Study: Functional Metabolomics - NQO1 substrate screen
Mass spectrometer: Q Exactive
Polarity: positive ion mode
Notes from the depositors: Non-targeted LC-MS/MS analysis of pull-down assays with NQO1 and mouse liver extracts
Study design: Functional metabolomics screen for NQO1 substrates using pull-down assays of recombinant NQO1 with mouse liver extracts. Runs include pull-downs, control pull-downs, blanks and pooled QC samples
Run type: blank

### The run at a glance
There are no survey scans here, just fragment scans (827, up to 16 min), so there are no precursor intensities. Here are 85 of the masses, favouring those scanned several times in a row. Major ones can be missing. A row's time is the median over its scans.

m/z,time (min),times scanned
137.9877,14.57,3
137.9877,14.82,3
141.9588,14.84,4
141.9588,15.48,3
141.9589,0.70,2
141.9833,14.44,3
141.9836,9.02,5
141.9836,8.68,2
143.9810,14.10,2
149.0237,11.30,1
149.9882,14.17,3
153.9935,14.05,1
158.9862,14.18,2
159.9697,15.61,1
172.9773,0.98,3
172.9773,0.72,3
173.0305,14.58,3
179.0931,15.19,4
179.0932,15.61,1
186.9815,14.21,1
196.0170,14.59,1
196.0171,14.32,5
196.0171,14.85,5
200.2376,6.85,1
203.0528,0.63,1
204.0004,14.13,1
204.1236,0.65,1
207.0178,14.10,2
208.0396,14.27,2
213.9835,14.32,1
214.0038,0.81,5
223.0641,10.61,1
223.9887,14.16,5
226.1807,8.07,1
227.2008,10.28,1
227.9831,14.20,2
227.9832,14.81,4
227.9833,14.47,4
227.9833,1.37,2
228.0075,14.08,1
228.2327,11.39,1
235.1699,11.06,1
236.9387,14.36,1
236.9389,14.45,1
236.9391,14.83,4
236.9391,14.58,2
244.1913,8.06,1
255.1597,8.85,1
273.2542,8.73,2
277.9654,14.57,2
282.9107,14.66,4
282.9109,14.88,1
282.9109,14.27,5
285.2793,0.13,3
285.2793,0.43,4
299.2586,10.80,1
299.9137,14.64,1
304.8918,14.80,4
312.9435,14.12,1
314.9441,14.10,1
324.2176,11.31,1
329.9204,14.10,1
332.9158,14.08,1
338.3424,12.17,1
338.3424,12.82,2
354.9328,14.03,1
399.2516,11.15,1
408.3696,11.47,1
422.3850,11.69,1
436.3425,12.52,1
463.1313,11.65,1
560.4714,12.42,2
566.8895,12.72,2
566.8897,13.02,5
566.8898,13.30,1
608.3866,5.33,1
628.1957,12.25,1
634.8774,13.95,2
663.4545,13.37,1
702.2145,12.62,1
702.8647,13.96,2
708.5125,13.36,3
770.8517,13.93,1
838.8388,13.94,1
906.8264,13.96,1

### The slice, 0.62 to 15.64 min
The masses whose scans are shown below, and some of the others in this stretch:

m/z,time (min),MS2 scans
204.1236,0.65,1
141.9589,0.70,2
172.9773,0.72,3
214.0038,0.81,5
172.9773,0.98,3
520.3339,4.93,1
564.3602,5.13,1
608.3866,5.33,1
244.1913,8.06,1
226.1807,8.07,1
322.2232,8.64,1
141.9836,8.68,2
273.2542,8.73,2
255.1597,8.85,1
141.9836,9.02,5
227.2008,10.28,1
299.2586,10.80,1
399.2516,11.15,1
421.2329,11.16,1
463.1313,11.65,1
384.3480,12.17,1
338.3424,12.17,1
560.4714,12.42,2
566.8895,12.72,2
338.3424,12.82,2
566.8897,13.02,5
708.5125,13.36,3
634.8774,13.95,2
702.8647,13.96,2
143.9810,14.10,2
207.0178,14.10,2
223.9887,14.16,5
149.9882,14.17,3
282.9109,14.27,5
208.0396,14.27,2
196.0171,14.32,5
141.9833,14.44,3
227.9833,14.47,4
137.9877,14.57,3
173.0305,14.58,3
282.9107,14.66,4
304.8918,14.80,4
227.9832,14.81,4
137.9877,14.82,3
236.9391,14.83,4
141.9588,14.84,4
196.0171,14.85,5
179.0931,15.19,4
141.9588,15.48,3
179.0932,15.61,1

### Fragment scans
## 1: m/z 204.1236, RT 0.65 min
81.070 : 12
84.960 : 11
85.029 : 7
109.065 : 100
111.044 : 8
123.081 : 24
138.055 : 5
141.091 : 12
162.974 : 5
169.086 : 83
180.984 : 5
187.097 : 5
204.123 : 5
Composition C9H18NO4+; not identified further. Likely class: Lactones.
Peak formulas, by exact mass: 204.123 = C9H18NO4+ precursor; 187.097 = C9H15O4+ (loss of NH3); 169.086 = C9H13O3+ (loss of H2O + NH3); 141.091 = C8H13O2+ (loss of CH5NO2); 123.081 = C8H11O+; 111.044 = C6H7O2+; 109.065 = C7H9O+; 85.029 = C4H5O2+ (loss of C5H13NO2); 81.070 = C6H9+ (loss of C3H9NO4)

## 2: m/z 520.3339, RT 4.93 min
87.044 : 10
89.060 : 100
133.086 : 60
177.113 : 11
Putatively undecaethylene glycol (C22H46O12, [M+NH4]+): C(COCCOCCOCCOCCOCCOCCO)OCCOCCOCCOCCO.
Peak formulas, by exact mass: 177.113 = C8H17O4+; 133.086 = C6H13O3+; 89.060 = C4H9O2+; 87.044 = C4H7O2+

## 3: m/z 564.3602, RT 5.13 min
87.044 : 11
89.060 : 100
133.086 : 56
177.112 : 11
[M+NH4]+ of C24H50O13. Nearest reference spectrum dodecaethylene glycol, OCCOCCOCCOCCOCCOCCOCCOCCOCCOCCOCCOCCO; the fit is partial, so an isomer is as likely.
Peak formulas, by exact mass: 177.112 = C8H17O4+; 133.086 = C6H13O3+; 89.060 = C4H9O2+; 87.044 = C4H7O2+

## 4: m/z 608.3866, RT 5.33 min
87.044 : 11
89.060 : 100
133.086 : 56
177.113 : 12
C26H54O14, seen as [M+NH4]+; assigned to HO-PEG13-OH, OCCOCCOCCOCCOCCOCCOCCOCCOCCOCCOCCOCCOCCO.
Peak formulas, by exact mass: 177.113 = C8H17O4+; 133.086 = C6H13O3+; 89.060 = C4H9O2+; 87.044 = C4H7O2+
Possible structures for C26H54O14 [M+NH4]+ (probability): HO-PEG13-OH, OCCOCCOCCOCCOCCOCCOCCOCCOCCOCCOCCOCCOCCO (97%); other (3%)

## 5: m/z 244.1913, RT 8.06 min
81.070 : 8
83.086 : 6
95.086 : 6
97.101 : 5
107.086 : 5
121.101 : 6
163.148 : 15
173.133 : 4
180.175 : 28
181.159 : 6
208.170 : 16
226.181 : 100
Likely formula C13H25NO3 ([M+H]+, ion C13H26NO3+).
Peak formulas, by exact mass: 226.181 = C13H24NO2+ (loss of H2O); 208.170 = C13H22NO+ (loss of 2 H2O); 181.159 = C12H21O+ (loss of CH5NO2); 180.175 = C12H22N+ (loss of CH2O2 + H2O); 173.133 = C13H17+; 163.148 = C12H19+; 121.101 = C9H13+; 107.086 = C8H11+; 97.101 = C7H13+ (loss of C6H13NO3); 95.086 = C7H11+ (loss of C6H15NO3); 83.086 = C6H11+ (loss of C7H15NO3); 81.070 = C6H9+ (loss of C7H17NO3)
Possible structures for C13H25NO3 [M+H]+ (probability): 13-amino-13-oxotridecanoic acid, NC(=O)CCCCCCCCCCCC(=O)O (in silico) (21%); other (79%)

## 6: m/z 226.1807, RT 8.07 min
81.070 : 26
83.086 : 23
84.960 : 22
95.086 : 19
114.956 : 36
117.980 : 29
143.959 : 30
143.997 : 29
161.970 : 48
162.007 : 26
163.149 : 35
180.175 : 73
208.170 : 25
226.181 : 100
Elutes with scan 5, and together they fit one molecule, C13H25NO3, as [M+H]+ there and [M+H-H2O]+ here. That would make the ion C13H24NO2+.
Peak formulas, by exact mass: 226.181 = C13H24NO2+ precursor; 208.170 = C13H22NO+ (loss of H2O); 180.175 = C12H22N+ (loss of CH2O2); 163.149 = C12H19+ (loss of CH5NO2); 95.086 = C7H11+ (loss of C6H13NO2); 83.086 = C6H11+ (loss of C7H13NO2); 81.070 = C6H9+ (loss of C7H15NO2)
Possible structures (probability): 13-amino-13-oxotridecanoic acid, NC(=O)CCCCCCCCCCCC(=O)O as [M+H-H2O]+ (in silico) (9%); azacyclotetradecane-2,14-dione, O=C1CCCCCCCCCCCC(=O)N1 as [M+H]+ (5%); other (86%)

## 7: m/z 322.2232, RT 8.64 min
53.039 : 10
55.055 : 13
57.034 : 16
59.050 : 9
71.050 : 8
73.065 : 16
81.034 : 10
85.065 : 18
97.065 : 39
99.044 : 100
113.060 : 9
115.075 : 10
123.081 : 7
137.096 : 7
Likely formula C15H28O6 ([M+NH4]+, ion C15H32NO6+).
Peak formulas, by exact mass: 137.096 = C9H13O+; 123.081 = C8H11O+; 115.075 = C6H11O2+; 113.060 = C6H9O2+; 99.044 = C5H7O2+; 97.065 = C6H9O+; 85.065 = C5H9O+; 81.034 = C5H5O+; 73.065 = C4H9O+; 71.050 = C4H7O+; 59.050 = C3H7O+; 57.034 = C3H5O+; 55.055 = C4H7+; 53.039 = C4H5+

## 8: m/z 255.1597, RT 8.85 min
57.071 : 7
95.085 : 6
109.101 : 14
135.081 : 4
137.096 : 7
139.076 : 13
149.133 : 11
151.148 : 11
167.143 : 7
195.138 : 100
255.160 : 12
Composition C14H23O4+; not identified further.
Peak formulas, by exact mass: 255.160 = C14H23O4+ precursor; 195.138 = C12H19O2+ (loss of C2H4O2); 167.143 = C11H19O+ (loss of C3H4O3); 151.148 = C11H19+ (loss of C3H4O4); 149.133 = C11H17+ (loss of C3H6O4); 139.076 = C8H11O2+ (loss of C6H12O2); 137.096 = C9H13O+ (loss of C5H10O3); 135.081 = C9H11O+ (loss of C5H12O3); 109.101 = C8H13+ (loss of C6H10O4); 95.085 = C7H11+ (loss of C7H12O4); 57.071 = C4H9+ (loss of C10H14O4)

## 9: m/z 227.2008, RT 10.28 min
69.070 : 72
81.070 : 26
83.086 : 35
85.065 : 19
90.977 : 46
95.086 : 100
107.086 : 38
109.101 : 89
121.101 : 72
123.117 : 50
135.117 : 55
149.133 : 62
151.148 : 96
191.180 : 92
Likely formula C14H26O2 ([M+H]+, ion C14H27O2+).
Peak formulas, by exact mass: 191.180 = C14H23+ (loss of 2 H2O); 151.148 = C11H19+ (loss of C3H8O2); 149.133 = C11H17+; 123.117 = C9H15+ (loss of C5H12O2); 121.101 = C9H13+; 109.101 = C8H13+ (loss of C6H14O2); 107.086 = C8H11+; 95.086 = C7H11+ (loss of C7H16O2); 85.065 = C5H9O+ (loss of C9H18O); 83.086 = C6H11+ (loss of C8H16O2); 81.070 = C6H9+ (loss of C8H18O2); 69.070 = C5H9+ (loss of C9H18O2)

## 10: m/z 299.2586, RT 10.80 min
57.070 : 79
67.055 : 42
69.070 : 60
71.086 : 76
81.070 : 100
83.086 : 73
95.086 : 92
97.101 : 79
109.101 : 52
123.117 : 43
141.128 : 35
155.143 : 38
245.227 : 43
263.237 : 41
Likely formula C18H34O3 ([M+H]+, ion C18H35O3+).
Peak formulas, by exact mass: 263.237 = C18H31O+ (loss of 2 H2O); 245.227 = C18H29+ (loss of 3 H2O); 155.143 = C10H19O+ (loss of C8H16O2); 141.128 = C9H17O+ (loss of C9H18O2); 123.117 = C9H15+ (loss of C9H20O3); 109.101 = C8H13+ (loss of C10H22O3); 97.101 = C7H13+; 95.086 = C7H11+; 83.086 = C6H11+; 81.070 = C6H9+; 71.086 = C5H11+; 69.070 = C5H9+; 67.055 = C5H7+; 57.070 = C4H9+
Possible structures for C18H34O3 [M+H]+ (probability): 9-Oxooctadecanoic acid, CCCCCCCCCC(=O)CCCCCCCC(=O)O (46%); 10-Oxooctadecanoic acid, CCCCCCCCC(=O)CCCCCCCCC(=O)O (5%); FA 18:1+1O, CCCCCCCCC1OC1CCCCCCCC(=O)O (4%); other (45%)

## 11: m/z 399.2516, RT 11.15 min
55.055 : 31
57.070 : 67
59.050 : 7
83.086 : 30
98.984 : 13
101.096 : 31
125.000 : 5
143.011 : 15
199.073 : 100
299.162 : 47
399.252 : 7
C18H39O7P, seen as [M+H]+; assigned to Tri(butoxyethyl)phosphate, CCCCOCCOP(=O)(OCCOCCCC)OCCOCCCC.
Peak formulas, by exact mass: 399.252 = C18H40O7P+ precursor; 299.162 = C12H28O6P+ (loss of C6H12O); 199.073 = C6H16O5P+; 143.011 = C2H8O5P+; 125.000 = C2H6O4P+; 101.096 = C6H13O+; 98.984 = H4O4P+; 83.086 = C6H11+; 59.050 = C3H7O+; 57.070 = C4H9+; 55.055 = C4H7+
Possible structures for C18H39O7P [M+H]+ (probability): Tri(butoxyethyl)phosphate, CCCCOCCOP(=O)(OCCOCCCC)OCCOCCCC (97%); other (3%)

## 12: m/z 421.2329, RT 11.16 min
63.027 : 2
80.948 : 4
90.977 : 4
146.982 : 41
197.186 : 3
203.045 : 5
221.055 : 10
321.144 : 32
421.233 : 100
Comes out with scan 11, and the two masses fit one molecule, C18H39O7P, as [M+H]+ there and [M+Na]+ here. The ion is then C18H39NaO7P+.
Peak formulas, by exact mass: 421.233 = C18H39NaO7P+ precursor; 321.144 = C12H27NaO6P+ (loss of C6H12O); 221.055 = C6H15NaO5P+; 203.045 = C6H13NaO4P+; 146.982 = C2H5NaO4P+
Possible structures for C18H39O7P [M+Na]+ (probability): Tri(butoxyethyl)phosphate, CCCCOCCOP(=O)(OCCOCCCC)OCCOCCCC (17%); other (83%)

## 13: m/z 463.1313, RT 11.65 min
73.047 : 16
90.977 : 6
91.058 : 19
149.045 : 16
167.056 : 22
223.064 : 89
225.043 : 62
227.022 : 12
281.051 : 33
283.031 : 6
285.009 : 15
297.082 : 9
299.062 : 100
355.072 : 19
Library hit: CC1CN(c2ccc(OC(F)(F)F)cc2)CC(C)N1S(=O)(=O)c1cccc2c1CC(C(=O)O)C2; C23H25F3N2O5S; [M+H-2H2O]+.
Peak formulas, by exact mass: 299.062 = C16H9F2N2O2+ (loss of C7H13FOS); 297.082 = C20H10FN2+; 281.051 = C16H11NO2S+•; 91.058 = C4H11S+

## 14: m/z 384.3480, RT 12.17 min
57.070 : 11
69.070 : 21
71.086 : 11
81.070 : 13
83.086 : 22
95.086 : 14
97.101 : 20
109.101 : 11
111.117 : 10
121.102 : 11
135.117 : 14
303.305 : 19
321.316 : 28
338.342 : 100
Likely formula C23H45NO3 ([M+H]+, ion C23H46NO3+).
Peak formulas, by exact mass: 338.342 = C22H44NO+ (loss of CH2O2); 321.316 = C22H41O+ (loss of CH5NO2); 303.305 = C22H39+; 135.117 = C10H15+; 121.102 = C9H13+; 111.117 = C8H15+; 109.101 = C8H13+; 97.101 = C7H13+; 95.086 = C7H11+; 83.086 = C6H11+; 81.070 = C6H9+; 71.086 = C5H11+; 69.070 = C5H9+; 57.070 = C4H9+

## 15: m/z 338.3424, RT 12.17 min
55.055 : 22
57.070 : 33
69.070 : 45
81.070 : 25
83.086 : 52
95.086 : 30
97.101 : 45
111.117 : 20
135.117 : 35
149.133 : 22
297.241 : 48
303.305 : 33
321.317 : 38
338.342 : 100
Lipid FA 22:1 amide (C22H43NO, [M+H]+), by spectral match. Double-bond position and branching are not determined.
Peak formulas, by exact mass: 338.342 = C22H44NO+ precursor; 321.317 = C22H41O+ (loss of NH3); 303.305 = C22H39+ (loss of H2O + NH3); 149.133 = C11H17+; 135.117 = C10H15+; 111.117 = C8H15+; 97.101 = C7H13+; 95.086 = C7H11+; 83.086 = C6H11+; 81.070 = C6H9+; 69.070 = C5H9+; 57.070 = C4H9+; 55.055 = C4H7+

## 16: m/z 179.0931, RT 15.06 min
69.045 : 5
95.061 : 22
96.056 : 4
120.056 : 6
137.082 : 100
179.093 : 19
Composition C8H11N4O+; not identified further.
Peak formulas, by exact mass: 179.093 = C8H11N4O+ precursor; 137.082 = C6H9N4+ (loss of C2H2O); 120.056 = C6H6N3+ (loss of C2H5NO); 96.056 = C4H6N3+ (loss of C4H5NO); 95.061 = C5H7N2+ (loss of C3H4N2O); 69.045 = C3H5N2+ (loss of C5H6N2O)

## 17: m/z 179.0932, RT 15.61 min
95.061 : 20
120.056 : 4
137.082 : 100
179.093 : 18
Composition C8H11N4O+; not identified further.
Peak formulas, by exact mass: 179.093 = C8H11N4O+ precursor; 137.082 = C6H9N4+ (loss of C2H2O); 120.056 = C6H6N3+ (loss of C2H5NO); 95.061 = C5H7N2+ (loss of C3H4N2O)

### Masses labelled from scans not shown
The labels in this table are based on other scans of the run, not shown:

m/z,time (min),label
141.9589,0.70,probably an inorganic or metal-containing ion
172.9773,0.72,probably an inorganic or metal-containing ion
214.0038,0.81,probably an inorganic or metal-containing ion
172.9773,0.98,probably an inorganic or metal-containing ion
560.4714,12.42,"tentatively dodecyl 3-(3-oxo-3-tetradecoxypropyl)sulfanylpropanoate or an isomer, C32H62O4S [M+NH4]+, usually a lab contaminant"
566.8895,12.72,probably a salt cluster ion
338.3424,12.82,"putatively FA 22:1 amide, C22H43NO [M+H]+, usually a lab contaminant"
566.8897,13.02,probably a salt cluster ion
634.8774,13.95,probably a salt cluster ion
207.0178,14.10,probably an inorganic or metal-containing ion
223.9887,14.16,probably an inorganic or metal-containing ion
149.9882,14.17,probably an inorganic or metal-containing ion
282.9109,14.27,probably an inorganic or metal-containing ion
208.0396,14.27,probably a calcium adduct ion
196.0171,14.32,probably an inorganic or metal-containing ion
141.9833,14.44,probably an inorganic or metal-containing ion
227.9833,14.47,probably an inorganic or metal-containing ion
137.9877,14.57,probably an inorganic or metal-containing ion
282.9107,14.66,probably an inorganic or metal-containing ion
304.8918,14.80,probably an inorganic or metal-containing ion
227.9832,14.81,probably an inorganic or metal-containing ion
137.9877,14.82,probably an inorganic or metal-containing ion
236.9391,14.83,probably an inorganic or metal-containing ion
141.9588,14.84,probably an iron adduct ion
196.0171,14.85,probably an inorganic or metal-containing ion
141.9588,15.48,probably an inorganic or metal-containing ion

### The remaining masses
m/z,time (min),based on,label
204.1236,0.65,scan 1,C9H18NO4+
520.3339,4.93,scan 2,"putatively undecaethylene glycol, C22H46O12 [M+NH4]+, usually a lab contaminant"
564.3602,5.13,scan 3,"tentatively dodecaethylene glycol or an isomer, C24H50O13 [M+NH4]+, usually a lab contaminant"
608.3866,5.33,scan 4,"HO-PEG13-OH, C26H54O14 [M+NH4]+, usually a lab contaminant"
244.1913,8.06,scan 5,probably C13H25NO3 [M+H]+
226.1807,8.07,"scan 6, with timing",probably [M+H-H2O]+ of the molecule that gives 244.1913 (C13H25NO3)
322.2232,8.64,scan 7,probably C15H28O6 [M+NH4]+
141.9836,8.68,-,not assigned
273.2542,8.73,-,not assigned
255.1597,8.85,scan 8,C14H23O4+
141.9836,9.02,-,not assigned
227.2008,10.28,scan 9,probably C14H26O2 [M+H]+
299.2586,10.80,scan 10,probably C18H34O3 [M+H]+
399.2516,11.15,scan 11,"Tri(butoxyethyl)phosphate, C18H39O7P [M+H]+, usually a lab contaminant"
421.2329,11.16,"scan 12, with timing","probably [M+Na]+ of the molecule that gives 399.2516 (Tri(butoxyethyl)phosphate), usually a lab contaminant"
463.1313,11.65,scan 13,"putatively CC1CN(c2ccc(OC(F)(F)F)cc2)CC(C)N1S(=O)(=O)c1cccc2c1CC(C(=O)O)C2, C23H25F3N2O5S [M+H-2H2O]+"
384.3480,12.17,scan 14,probably C23H45NO3 [M+H]+
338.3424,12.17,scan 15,"putatively FA 22:1 amide, C22H43NO [M+H]+, usually a lab contaminant"
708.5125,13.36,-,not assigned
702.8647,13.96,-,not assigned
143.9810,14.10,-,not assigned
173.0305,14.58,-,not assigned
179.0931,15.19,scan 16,C8H11N4O+
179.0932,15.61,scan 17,C8H11N4O+

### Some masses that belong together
- At 8.06 min, 2 masses probably come from one molecule, C13H25NO3: 244.1913 [M+H]+ and 226.1807 [M+H-H2O]+.
- At 11.15 min, 2 masses probably come from one molecule, Tri(butoxyethyl)phosphate (C18H39O7P), usually a lab contaminant: 399.2516 [M+H]+ and 421.2329 [M+Na]+.